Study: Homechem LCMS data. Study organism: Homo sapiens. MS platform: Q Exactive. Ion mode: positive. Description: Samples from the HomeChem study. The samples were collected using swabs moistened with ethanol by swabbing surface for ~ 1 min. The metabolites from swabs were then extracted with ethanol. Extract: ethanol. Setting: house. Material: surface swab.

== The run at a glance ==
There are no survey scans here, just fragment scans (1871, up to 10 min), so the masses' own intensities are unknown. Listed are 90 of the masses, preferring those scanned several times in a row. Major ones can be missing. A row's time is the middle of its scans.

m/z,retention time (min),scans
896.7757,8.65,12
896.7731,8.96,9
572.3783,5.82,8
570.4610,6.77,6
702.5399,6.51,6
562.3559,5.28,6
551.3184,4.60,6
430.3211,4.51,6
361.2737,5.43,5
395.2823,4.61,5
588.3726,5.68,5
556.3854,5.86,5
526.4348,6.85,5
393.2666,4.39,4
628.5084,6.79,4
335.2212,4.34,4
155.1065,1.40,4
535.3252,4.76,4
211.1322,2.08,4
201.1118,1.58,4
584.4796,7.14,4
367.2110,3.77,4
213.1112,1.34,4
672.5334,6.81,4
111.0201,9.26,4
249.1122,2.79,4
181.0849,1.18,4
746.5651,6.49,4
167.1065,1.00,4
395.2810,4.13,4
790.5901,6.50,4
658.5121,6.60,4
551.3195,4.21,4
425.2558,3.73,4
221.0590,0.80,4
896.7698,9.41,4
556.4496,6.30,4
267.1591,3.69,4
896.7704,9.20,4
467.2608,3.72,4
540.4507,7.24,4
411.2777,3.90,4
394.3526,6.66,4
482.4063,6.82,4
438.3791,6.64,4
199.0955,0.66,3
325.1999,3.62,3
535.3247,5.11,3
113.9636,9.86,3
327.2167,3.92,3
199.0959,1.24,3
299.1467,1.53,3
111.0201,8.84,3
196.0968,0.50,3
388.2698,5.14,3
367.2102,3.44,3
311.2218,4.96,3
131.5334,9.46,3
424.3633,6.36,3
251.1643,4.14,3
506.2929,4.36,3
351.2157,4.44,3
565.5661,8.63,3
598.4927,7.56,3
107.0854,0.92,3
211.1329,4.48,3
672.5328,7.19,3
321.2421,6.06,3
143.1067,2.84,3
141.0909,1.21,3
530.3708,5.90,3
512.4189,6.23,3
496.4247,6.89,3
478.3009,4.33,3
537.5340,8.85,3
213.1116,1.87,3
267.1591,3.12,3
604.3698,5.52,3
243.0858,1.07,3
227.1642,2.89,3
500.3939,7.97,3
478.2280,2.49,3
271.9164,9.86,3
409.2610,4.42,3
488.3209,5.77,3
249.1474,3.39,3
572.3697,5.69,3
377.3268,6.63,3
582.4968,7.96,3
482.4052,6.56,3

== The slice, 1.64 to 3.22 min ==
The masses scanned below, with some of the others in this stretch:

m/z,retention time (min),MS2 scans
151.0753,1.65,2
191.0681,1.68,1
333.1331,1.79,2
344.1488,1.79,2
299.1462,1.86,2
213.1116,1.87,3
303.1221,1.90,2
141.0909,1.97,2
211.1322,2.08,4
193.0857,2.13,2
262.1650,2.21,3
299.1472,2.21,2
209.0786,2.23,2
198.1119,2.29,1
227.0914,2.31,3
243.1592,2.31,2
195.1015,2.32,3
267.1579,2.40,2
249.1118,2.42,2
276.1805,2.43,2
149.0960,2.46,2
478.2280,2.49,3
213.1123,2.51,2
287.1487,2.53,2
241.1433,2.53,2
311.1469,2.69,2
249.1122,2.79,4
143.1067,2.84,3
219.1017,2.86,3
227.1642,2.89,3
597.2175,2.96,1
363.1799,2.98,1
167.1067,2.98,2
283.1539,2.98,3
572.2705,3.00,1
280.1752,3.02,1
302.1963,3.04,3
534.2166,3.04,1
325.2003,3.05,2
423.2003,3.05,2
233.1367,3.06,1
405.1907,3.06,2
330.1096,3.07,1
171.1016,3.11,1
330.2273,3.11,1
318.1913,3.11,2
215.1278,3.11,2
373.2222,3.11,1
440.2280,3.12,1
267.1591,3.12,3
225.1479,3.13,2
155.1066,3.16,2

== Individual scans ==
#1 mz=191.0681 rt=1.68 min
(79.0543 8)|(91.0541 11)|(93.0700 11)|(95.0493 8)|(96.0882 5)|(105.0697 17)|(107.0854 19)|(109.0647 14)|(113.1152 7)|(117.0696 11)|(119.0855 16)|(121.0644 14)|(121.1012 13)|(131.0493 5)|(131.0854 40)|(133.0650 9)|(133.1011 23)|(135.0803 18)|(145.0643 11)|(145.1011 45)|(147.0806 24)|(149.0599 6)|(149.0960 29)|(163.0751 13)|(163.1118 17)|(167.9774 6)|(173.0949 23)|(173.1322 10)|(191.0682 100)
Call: Best ion formula, uncertain: C9H12NaO3+. Another ion of the same compound would help confirm this.

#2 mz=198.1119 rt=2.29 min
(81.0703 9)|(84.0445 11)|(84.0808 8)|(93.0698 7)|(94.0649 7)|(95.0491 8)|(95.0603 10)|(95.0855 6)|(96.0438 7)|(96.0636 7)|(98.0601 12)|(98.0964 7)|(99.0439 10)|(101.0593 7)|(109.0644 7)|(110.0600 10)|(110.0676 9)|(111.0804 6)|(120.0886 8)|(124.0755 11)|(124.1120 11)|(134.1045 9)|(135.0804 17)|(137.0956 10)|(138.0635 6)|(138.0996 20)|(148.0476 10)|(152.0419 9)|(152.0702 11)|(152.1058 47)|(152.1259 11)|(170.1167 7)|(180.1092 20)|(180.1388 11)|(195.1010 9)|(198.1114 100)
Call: Best ion formula, uncertain: C10H16NO3+.

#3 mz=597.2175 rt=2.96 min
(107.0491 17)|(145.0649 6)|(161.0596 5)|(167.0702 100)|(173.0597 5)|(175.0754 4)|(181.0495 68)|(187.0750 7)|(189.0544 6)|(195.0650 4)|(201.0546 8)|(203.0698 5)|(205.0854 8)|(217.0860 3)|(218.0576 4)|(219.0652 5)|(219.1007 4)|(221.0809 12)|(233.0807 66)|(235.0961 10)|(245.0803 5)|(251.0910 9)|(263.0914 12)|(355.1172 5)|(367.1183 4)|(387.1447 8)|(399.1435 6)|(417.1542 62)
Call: Tentatively COc1cc(C(=O)C2COC(c3cc(OC)c(OC4OC(CO)C(O)C(O)C4O)c(OC)c3)C2CO)cc(OC)c1O or a related isomer (C28H36O14, [M+H]+). (p = 0.51). Likely class: Lignan glycosides.
Assigned peaks: m/z 107.0491 C7H7O+; m/z 145.0649 C10H9O+; m/z 161.0596 C10H9O2+; m/z 167.0702 C9H11O3+; m/z 173.0597 C11H9O2+; m/z 175.0754 C11H11O2+; m/z 181.0495 C9H9O4+; m/z 187.0750 C12H11O2+; m/z 189.0544 C11H9O3+; m/z 195.0650 C10H11O4+; m/z 201.0546 C12H9O3+; m/z 203.0698 C12H11O3+; m/z 205.0854 C12H13O3+; m/z 219.0652 C12H11O4+; m/z 219.1007 C13H15O3+; m/z 221.0809 C12H13O4+; m/z 233.0807 C13H13O4+; m/z 235.0961 C13H15O4+; m/z 245.0803 C14H13O4+; m/z 251.0910 C13H15O5+; m/z 263.0914 C14H15O5+; m/z 355.1172 C20H19O6+; m/z 387.1447 C21H23O7+; m/z 399.1435 C22H23O7+; m/z 417.1542 C22H25O8+

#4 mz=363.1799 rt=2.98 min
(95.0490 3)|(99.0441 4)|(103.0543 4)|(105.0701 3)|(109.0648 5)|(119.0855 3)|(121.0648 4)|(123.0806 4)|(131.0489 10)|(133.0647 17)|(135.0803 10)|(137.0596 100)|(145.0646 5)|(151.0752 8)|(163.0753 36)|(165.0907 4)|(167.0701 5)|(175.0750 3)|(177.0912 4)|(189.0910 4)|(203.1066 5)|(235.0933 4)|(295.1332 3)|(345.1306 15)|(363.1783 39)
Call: Composition C20H27O6+; not identified further. (p = 1.00).
Assigned peaks: m/z 109.0648 C7H9O+; m/z 121.0648 C8H9O+; m/z 131.0489 C9H7O+; m/z 133.0647 C9H9O+; m/z 137.0596 C8H9O2+; m/z 145.0646 C10H9O+; m/z 151.0752 C9H11O2+; m/z 163.0753 C10H11O2+; m/z 167.0701 C9H11O3+; m/z 189.0910 C12H13O2+; m/z 203.1066 C13H15O2+; m/z 363.1783 precursor

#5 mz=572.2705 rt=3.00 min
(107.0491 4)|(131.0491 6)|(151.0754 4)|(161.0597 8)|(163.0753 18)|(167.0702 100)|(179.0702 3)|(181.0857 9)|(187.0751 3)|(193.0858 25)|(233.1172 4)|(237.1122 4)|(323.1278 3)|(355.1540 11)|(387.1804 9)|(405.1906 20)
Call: Tentatively Ssioriside, COc1cc(CC(CO)C(COC2OCC(O)C(O)C2O)Cc2cc(OC)c(O)c(OC)c2)cc(OC)c1O or a related isomer (C27H38O12, [M+NH4]+). (p = 0.69). Likely class: Lignan glycosides.
Assigned peaks: m/z 131.0491 C9H7O+; m/z 151.0754 C9H11O2+; m/z 161.0597 C10H9O2+; m/z 163.0753 C10H11O2+; m/z 167.0702 C9H11O3+; m/z 181.0857 C10H13O3+; m/z 193.0858 C11H13O3+; m/z 233.1172 C14H17O3+; m/z 405.1906 C22H29O7+

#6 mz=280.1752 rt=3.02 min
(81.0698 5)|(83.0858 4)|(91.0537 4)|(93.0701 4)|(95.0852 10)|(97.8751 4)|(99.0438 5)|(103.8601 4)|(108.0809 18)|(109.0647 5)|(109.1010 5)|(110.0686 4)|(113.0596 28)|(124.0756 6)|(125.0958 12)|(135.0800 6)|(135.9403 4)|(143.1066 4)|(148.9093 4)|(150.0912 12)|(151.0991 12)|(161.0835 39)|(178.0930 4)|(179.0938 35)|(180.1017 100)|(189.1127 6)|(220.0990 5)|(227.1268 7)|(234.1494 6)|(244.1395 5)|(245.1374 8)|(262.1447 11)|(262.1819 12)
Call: Best ion formula, uncertain: C12H26NO6+. (p = 0.84).
Assigned peaks: m/z 81.0698 C6H9+; m/z 93.0701 C7H9+; m/z 95.0852 C7H11+; m/z 99.0438 C5H7O2+; m/z 109.0647 C7H9O+; m/z 109.1010 C8H13+; m/z 113.0596 C6H9O2+; m/z 143.1066 C8H15O2+; m/z 150.0912 C9H12NO+; m/z 151.0991 C9H13NO+•; m/z 161.0835 C10H11NO+•; m/z 179.0938 C10H13NO2+•; m/z 180.1017 C10H14NO2+; m/z 189.1127 C9H17O4+; m/z 227.1268 C12H19O4+; m/z 245.1374 C12H21O5+

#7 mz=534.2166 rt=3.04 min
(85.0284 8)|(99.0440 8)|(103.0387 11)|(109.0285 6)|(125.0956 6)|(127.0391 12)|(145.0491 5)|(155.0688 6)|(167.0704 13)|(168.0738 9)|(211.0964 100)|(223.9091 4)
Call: Likely formula C23H32O13 ([M+NH4]+, ion C23H36NO13+). (p = 0.84).
Assigned peaks: m/z 85.0284 C4H5O2+; m/z 99.0440 C5H7O2+; m/z 103.0387 C4H7O3+; m/z 109.0285 C6H5O2+; m/z 127.0391 C6H7O3+; m/z 145.0491 C6H9O4+; m/z 167.0704 C9H11O3+; m/z 211.0964 C11H15O4+

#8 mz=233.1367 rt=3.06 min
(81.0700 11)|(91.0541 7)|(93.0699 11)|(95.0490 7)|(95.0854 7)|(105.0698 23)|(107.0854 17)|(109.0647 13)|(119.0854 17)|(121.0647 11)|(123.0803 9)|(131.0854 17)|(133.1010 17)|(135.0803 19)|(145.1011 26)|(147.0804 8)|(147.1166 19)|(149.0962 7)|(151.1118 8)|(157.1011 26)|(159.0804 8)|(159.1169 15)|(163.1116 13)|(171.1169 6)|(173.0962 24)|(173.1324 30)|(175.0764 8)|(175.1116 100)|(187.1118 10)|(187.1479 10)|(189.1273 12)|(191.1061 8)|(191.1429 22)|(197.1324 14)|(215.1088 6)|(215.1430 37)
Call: By mass alone: 173.1324 C13H17+, 171.1169 C13H15+, 159.1169 C12H15+, 157.1011 C12H13+, 147.1166 C11H15+, 145.1011 C11H13+, 131.0854 C10H11+, 119.0854 C9H11+, 107.0854 C8H11+, 105.0698 C8H9+, 95.0854 C7H11+, 93.0699 C7H9+, 91.0541 C7H7+, 81.0700 C6H9+.

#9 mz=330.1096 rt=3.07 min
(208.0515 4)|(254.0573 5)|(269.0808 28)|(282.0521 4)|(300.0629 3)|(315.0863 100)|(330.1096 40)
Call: Likely metal adduct ion. (p = 0.59)

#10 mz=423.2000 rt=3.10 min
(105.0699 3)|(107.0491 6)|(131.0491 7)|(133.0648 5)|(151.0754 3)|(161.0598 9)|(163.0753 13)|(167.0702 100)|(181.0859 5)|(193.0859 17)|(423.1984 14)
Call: Tentatively 5,5'-Dimethoxysecoisolariciresinol, COc1cc(CC(CO)C(CO)Cc2cc(OC)c(O)c(OC)c2)cc(OC)c1O (C22H30O8, [M+H]+). (p = 0.56). Likely class: Dibenzylbutane lignans.
Candidates for C22H30O8 [M+H]+, with the chance of each: 5,5'-Dimethoxysecoisolariciresinol, COc1cc(CC(CO)C(CO)Cc2cc(OC)c(O)c(OC)c2)cc(OC)c1O: 56%; COc1cc(CC(O)C(O)CC(O)CCc2cc(OC)c(O)c(OC)c2)ccc1O: 4%; none of these: 40%
Assigned peaks: m/z 107.0491 C7H7O+; m/z 131.0491 C9H7O+; m/z 133.0648 C9H9O+; m/z 161.0598 C10H9O2+; m/z 163.0753 C10H11O2+; m/z 167.0702 C9H11O3+; m/z 181.0859 C10H13O3+; m/z 193.0859 C11H13O3+; m/z 423.1984 precursor

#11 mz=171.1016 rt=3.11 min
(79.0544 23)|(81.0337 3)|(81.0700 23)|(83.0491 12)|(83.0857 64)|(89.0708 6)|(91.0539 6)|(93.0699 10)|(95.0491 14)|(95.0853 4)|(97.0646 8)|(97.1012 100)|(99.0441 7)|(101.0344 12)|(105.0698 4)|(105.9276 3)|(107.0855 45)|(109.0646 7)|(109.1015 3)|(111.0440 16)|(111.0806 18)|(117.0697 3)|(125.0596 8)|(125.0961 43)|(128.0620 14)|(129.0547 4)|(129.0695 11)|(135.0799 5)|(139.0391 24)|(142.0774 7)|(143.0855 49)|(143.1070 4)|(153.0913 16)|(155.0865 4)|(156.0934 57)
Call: Likely formula C9H14O3 ([M+H]+, ion C9H15O3+). (p = 0.76).
Assigned peaks: m/z 79.0544 C6H7+; m/z 81.0700 C6H9+; m/z 83.0491 C5H7O+; m/z 83.0857 C6H11+; m/z 91.0539 C7H7+; m/z 93.0699 C7H9+; m/z 95.0491 C6H7O+; m/z 97.0646 C6H9O+; m/z 97.1012 C7H13+; m/z 99.0441 C5H7O2+; m/z 105.0698 C8H9+; m/z 107.0855 C8H11+; m/z 109.0646 C7H9O+; m/z 111.0440 C6H7O2+; m/z 111.0806 C7H11O+; m/z 125.0596 C7H9O2+; m/z 129.0547 C6H9O3+; m/z 143.1070 C8H15O2+; m/z 153.0913 C9H13O2+

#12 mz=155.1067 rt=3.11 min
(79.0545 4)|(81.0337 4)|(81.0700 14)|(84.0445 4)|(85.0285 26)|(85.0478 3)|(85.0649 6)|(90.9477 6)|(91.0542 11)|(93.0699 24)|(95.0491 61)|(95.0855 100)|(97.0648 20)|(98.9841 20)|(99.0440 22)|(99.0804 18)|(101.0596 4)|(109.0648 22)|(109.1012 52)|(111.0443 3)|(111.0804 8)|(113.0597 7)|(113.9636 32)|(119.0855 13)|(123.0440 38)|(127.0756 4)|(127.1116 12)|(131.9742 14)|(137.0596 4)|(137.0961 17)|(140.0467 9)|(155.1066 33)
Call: Likely formula C9H14O2 ([M+H]+, ion C9H15O2+). (p = 0.84).
Assigned peaks: m/z 79.0545 C6H7+; m/z 81.0700 C6H9+; m/z 85.0285 C4H5O2+; m/z 85.0649 C5H9O+; m/z 91.0542 C7H7+; m/z 93.0699 C7H9+; m/z 95.0491 C6H7O+; m/z 95.0855 C7H11+; m/z 97.0648 C6H9O+; m/z 99.0440 C5H7O2+; m/z 99.0804 C6H11O+; m/z 101.0596 C5H9O2+; m/z 109.0648 C7H9O+; m/z 109.1012 C8H13+; m/z 111.0804 C7H11O+; m/z 113.0597 C6H9O2+; m/z 119.0855 C9H11+; m/z 127.0756 C7H11O2+; m/z 127.1116 C8H15O+; m/z 137.0961 C9H13O+; m/z 155.1066 precursor

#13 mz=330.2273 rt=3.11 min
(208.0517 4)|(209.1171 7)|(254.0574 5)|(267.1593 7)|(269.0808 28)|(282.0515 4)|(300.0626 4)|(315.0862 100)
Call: Composition C17H32NO5+; not identified further. This scan alone may not settle the call. Some main peaks are unassigned, so the spectrum may be mixed.

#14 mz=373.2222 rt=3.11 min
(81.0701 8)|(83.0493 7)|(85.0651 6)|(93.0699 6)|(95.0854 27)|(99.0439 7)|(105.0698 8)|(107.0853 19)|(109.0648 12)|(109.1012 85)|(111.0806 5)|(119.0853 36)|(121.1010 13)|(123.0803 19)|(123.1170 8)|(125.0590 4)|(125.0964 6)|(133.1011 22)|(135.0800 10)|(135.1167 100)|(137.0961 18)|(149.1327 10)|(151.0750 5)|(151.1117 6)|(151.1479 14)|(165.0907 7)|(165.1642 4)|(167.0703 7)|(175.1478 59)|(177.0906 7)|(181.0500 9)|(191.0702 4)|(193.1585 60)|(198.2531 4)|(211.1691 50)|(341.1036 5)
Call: Likely formula C19H32O7 ([M+H]+, ion C19H33O7+). (p = 0.96). Likely class: Fatty Acyls.
Candidates for C19H32O7 [M+H]+, with the chance of each: CC1=CC(=O)CC(C)(C)C1CCC(C)OC1OC(CO)C(O)C(O)C1O: 12%; none of these: 88%
Assigned peaks: m/z 81.0701 C6H9+; m/z 83.0493 C5H7O+; m/z 85.0651 C5H9O+; m/z 93.0699 C7H9+; m/z 95.0854 C7H11+; m/z 99.0439 C5H7O2+; m/z 105.0698 C8H9+; m/z 107.0853 C8H11+; m/z 109.0648 C7H9O+; m/z 109.1012 C8H13+; m/z 111.0806 C7H11O+; m/z 119.0853 C9H11+; m/z 123.1170 C9H15+; m/z 125.0590 C7H9O2+; m/z 135.1167 C10H15+; m/z 137.0961 C9H13O+; m/z 149.1327 C11H17+; m/z 151.0750 C9H11O2+; m/z 151.1117 C10H15O+; m/z 151.1479 C11H19+; m/z 165.0907 C10H13O2+; m/z 165.1642 C12H21+; m/z 167.0703 C9H11O3+; m/z 175.1478 C13H19+; m/z 177.0906 C11H13O2+; m/z 181.0500 C9H9O4+; m/z 191.0702 C11H11O3+; m/z 193.1585 C13H21O+; m/z 211.1691 C13H23O2+

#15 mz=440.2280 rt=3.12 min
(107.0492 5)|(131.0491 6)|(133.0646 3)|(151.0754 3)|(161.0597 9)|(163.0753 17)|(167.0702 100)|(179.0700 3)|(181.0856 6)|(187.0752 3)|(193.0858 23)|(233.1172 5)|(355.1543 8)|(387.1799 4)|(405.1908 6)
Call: Elutes with scan 10, and together they fit one molecule, C22H30O8, as [M+H]+ there and [M+NH4]+ here. Tentatively 5,5'-Dimethoxysecoisolariciresinol, COc1cc(CC(CO)C(CO)Cc2cc(OC)c(O)c(OC)c2)cc(OC)c1O (C22H30O8, [M+NH4]+). (p = 0.54). Likely class: Dibenzylbutane lignans.
Candidates for C22H30O8 [M+NH4]+, with the chance of each: 5,5'-Dimethoxysecoisolariciresinol, COc1cc(CC(CO)C(CO)Cc2cc(OC)c(O)c(OC)c2)cc(OC)c1O: 54%; none of these: 46%
Assigned peaks: m/z 107.0492 C7H7O+; m/z 131.0491 C9H7O+; m/z 161.0597 C10H9O2+; m/z 163.0753 C10H11O2+; m/z 167.0702 C9H11O3+; m/z 181.0856 C10H13O3+; m/z 193.0858 C11H13O3+; m/z 233.1172 C14H17O3+; m/z 355.1543 C21H23O5+; m/z 405.1908 C22H29O7+

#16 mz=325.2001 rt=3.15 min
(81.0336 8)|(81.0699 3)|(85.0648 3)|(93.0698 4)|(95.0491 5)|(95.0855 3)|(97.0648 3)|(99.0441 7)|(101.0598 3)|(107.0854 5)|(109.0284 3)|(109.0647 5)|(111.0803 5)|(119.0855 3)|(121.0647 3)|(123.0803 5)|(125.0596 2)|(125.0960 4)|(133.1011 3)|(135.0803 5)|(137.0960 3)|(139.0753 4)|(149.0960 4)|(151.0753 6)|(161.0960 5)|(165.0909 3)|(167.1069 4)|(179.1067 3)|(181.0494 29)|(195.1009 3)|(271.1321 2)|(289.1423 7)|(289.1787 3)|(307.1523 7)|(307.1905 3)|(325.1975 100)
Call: Tentative formulas, best first: C18H29O5+ 0.84. Assuming C18H29O5+: fragment formulas: 307.1905 C18H27O4+, 289.1787 C18H25O3+, 195.1009 C11H15O3+, 181.0494 C9H9O4+, 179.1067 C11H15O2+, 167.1069 C10H15O2+, 165.0909 C10H13O2+, 161.0960 C11H13O+, 151.0753 C9H11O2+, 149.0960 C10H13O+, 139.0753 C8H11O2+, 137.0960 C9H13O+, 125.0596 C7H9O2+, 121.0647 C8H9O+, 119.0855 C9H11+, 111.0803 C7H11O+, 109.0647 C7H9O+, 109.0284 C6H5O2+, 107.0854 C8H11+, 101.0598 C5H9O2+, 99.0441 C5H7O2+, 97.0648 C6H9O+, 95.0855 C7H11+, 95.0491 C6H7O+, 93.0698 C7H9+, 85.0648 C5H9O+, 81.0699 C6H9+, 81.0336 C5H5O+. Losses from the precursor: H2O to 307.1905.

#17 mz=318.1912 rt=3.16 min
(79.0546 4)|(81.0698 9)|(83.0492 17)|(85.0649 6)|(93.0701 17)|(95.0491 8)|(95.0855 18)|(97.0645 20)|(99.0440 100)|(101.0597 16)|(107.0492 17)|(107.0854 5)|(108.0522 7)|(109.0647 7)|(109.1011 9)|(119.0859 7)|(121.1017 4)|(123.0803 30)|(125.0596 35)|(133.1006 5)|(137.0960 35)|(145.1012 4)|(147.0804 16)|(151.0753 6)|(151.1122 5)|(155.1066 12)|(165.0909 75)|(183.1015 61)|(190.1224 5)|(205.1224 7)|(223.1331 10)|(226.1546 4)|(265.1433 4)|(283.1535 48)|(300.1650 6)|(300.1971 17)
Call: Likely formula C15H24O6 ([M+NH4]+, ion C15H28NO6+). (p = 0.89).
Assigned peaks: m/z 79.0546 C6H7+; m/z 81.0698 C6H9+; m/z 83.0492 C5H7O+; m/z 85.0649 C5H9O+; m/z 93.0701 C7H9+; m/z 95.0491 C6H7O+; m/z 95.0855 C7H11+; m/z 97.0645 C6H9O+; m/z 99.0440 C5H7O2+; m/z 101.0597 C5H9O2+; m/z 107.0492 C7H7O+; m/z 107.0854 C8H11+; m/z 109.0647 C7H9O+; m/z 109.1011 C8H13+; m/z 119.0859 C9H11+; m/z 125.0596 C7H9O2+; m/z 137.0960 C9H13O+; m/z 145.1012 C11H13+; m/z 147.0804 C10H11O+; m/z 151.0753 C9H11O2+; m/z 151.1122 C10H15O+; m/z 155.1066 C9H15O2+; m/z 165.0909 C10H13O2+; m/z 183.1015 C10H15O3+; m/z 190.1224 C12H16NO+; m/z 205.1224 C13H17O2+; m/z 223.1331 C13H19O3+; m/z 265.1433 C15H21O4+; m/z 283.1535 C15H23O5+

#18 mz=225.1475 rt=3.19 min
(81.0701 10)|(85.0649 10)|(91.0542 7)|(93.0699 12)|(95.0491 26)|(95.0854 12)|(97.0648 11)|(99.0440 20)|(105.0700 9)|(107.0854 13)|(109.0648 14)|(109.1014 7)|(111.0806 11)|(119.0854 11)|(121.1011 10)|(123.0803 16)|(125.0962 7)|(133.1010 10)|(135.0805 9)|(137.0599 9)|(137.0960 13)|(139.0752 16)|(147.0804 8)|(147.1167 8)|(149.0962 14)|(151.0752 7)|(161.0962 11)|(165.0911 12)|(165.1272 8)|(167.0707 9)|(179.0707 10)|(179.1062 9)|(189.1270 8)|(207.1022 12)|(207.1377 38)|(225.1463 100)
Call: Tentative formulas, best first: C13H21O3+ 0.90. Assuming C13H21O3+: assigned ions: 207.1377 C13H19O2+, 189.1270 C13H17O+, 179.1062 C11H15O2+, 167.0707 C9H11O3+, 165.1272 C11H17O+, 165.0911 C10H13O2+, 161.0962 C11H13O+, 151.0752 C9H11O2+, 149.0962 C10H13O+, 147.1167 C11H15+, 147.0804 C10H11O+, 139.0752 C8H11O2+, 137.0960 C9H13O+, 137.0599 C8H9O2+, 119.0854 C9H11+, 111.0806 C7H11O+, 109.1014 C8H13+, 109.0648 C7H9O+, 107.0854 C8H11+, 105.0700 C8H9+, 99.0440 C5H7O2+, 97.0648 C6H9O+, 95.0854 C7H11+, 95.0491 C6H7O+, 93.0699 C7H9+, 91.0542 C7H7+, 85.0649 C5H9O+, 81.0701 C6H9+. Losses from the precursor: H2O to 207.1377, 2 H2O to 189.1270, C2H6O to 179.1062, C2H4O2 to 165.1272.

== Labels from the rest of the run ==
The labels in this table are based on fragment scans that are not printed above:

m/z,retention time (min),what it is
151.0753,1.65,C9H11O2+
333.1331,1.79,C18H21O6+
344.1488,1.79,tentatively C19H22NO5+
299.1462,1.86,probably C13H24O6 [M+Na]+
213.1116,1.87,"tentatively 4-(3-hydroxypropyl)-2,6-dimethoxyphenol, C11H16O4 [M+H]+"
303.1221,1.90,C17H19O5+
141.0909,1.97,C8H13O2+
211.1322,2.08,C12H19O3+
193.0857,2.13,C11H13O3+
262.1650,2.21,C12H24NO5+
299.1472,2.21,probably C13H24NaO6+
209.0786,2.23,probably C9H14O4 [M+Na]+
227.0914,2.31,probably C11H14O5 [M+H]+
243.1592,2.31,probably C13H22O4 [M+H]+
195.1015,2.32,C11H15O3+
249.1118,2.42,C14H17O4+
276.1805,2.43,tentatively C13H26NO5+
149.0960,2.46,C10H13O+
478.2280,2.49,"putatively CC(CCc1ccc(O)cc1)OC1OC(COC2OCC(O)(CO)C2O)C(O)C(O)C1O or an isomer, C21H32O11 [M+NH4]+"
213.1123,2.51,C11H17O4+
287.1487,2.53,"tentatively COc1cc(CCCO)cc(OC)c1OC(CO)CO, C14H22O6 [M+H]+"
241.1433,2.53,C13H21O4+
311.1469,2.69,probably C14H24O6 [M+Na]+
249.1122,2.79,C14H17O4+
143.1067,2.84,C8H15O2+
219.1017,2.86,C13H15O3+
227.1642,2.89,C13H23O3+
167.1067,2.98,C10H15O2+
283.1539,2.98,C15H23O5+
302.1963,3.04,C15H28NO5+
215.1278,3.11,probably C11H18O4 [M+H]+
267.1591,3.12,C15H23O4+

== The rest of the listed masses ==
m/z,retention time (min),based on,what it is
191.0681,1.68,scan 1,tentatively C9H12NaO3+
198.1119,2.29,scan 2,tentatively C10H16NO3+
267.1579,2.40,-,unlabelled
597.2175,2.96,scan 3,"tentatively COc1cc(C(=O)C2COC(c3cc(OC)c(OC4OC(CO)C(O)C(O)C4O)c(OC)c3)C2CO)cc(OC)c1O or an isomer, C28H36O14 [M+H]+"
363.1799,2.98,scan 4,C20H27O6+
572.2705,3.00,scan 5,"tentatively Ssioriside or an isomer, C27H38O12 [M+NH4]+"
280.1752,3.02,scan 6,tentatively C12H26NO6+
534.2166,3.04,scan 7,probably C23H32O13 [M+NH4]+
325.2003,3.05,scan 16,unlabelled
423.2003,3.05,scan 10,"tentatively 5,5'-Dimethoxysecoisolariciresinol, C22H30O8 [M+H]+"
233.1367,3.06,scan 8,unlabelled
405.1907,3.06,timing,"probably [M+H-H2O]+ of the molecule that gives 423.2003 (tentatively 5,5'-Dimethoxysecoisolariciresinol)"
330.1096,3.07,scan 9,probably a metal adduct ion
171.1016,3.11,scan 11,probably C9H14O3 [M+H]+
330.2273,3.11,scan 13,probably C17H32NO5+ (the spectrum may be mixed)
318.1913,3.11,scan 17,probably C15H24O6 [M+NH4]+
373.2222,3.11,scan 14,probably C19H32O7 [M+H]+
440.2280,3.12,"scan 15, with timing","probably [M+NH4]+ of the molecule that gives 423.2003 (tentatively 5,5'-Dimethoxysecoisolariciresinol)"
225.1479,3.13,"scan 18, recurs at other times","unlabelled (perhaps background, or a peak's tail)"
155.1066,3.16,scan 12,probably C9H14O2 [M+H]+

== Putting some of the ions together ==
- At 3.05 min, 3 masses probably come from one molecule, tentatively 5,5'-Dimethoxysecoisolariciresinol (C22H30O8): 423.2003 [M+H]+, 440.2280 [M+NH4]+ and 405.1907 [M+H-H2O]+.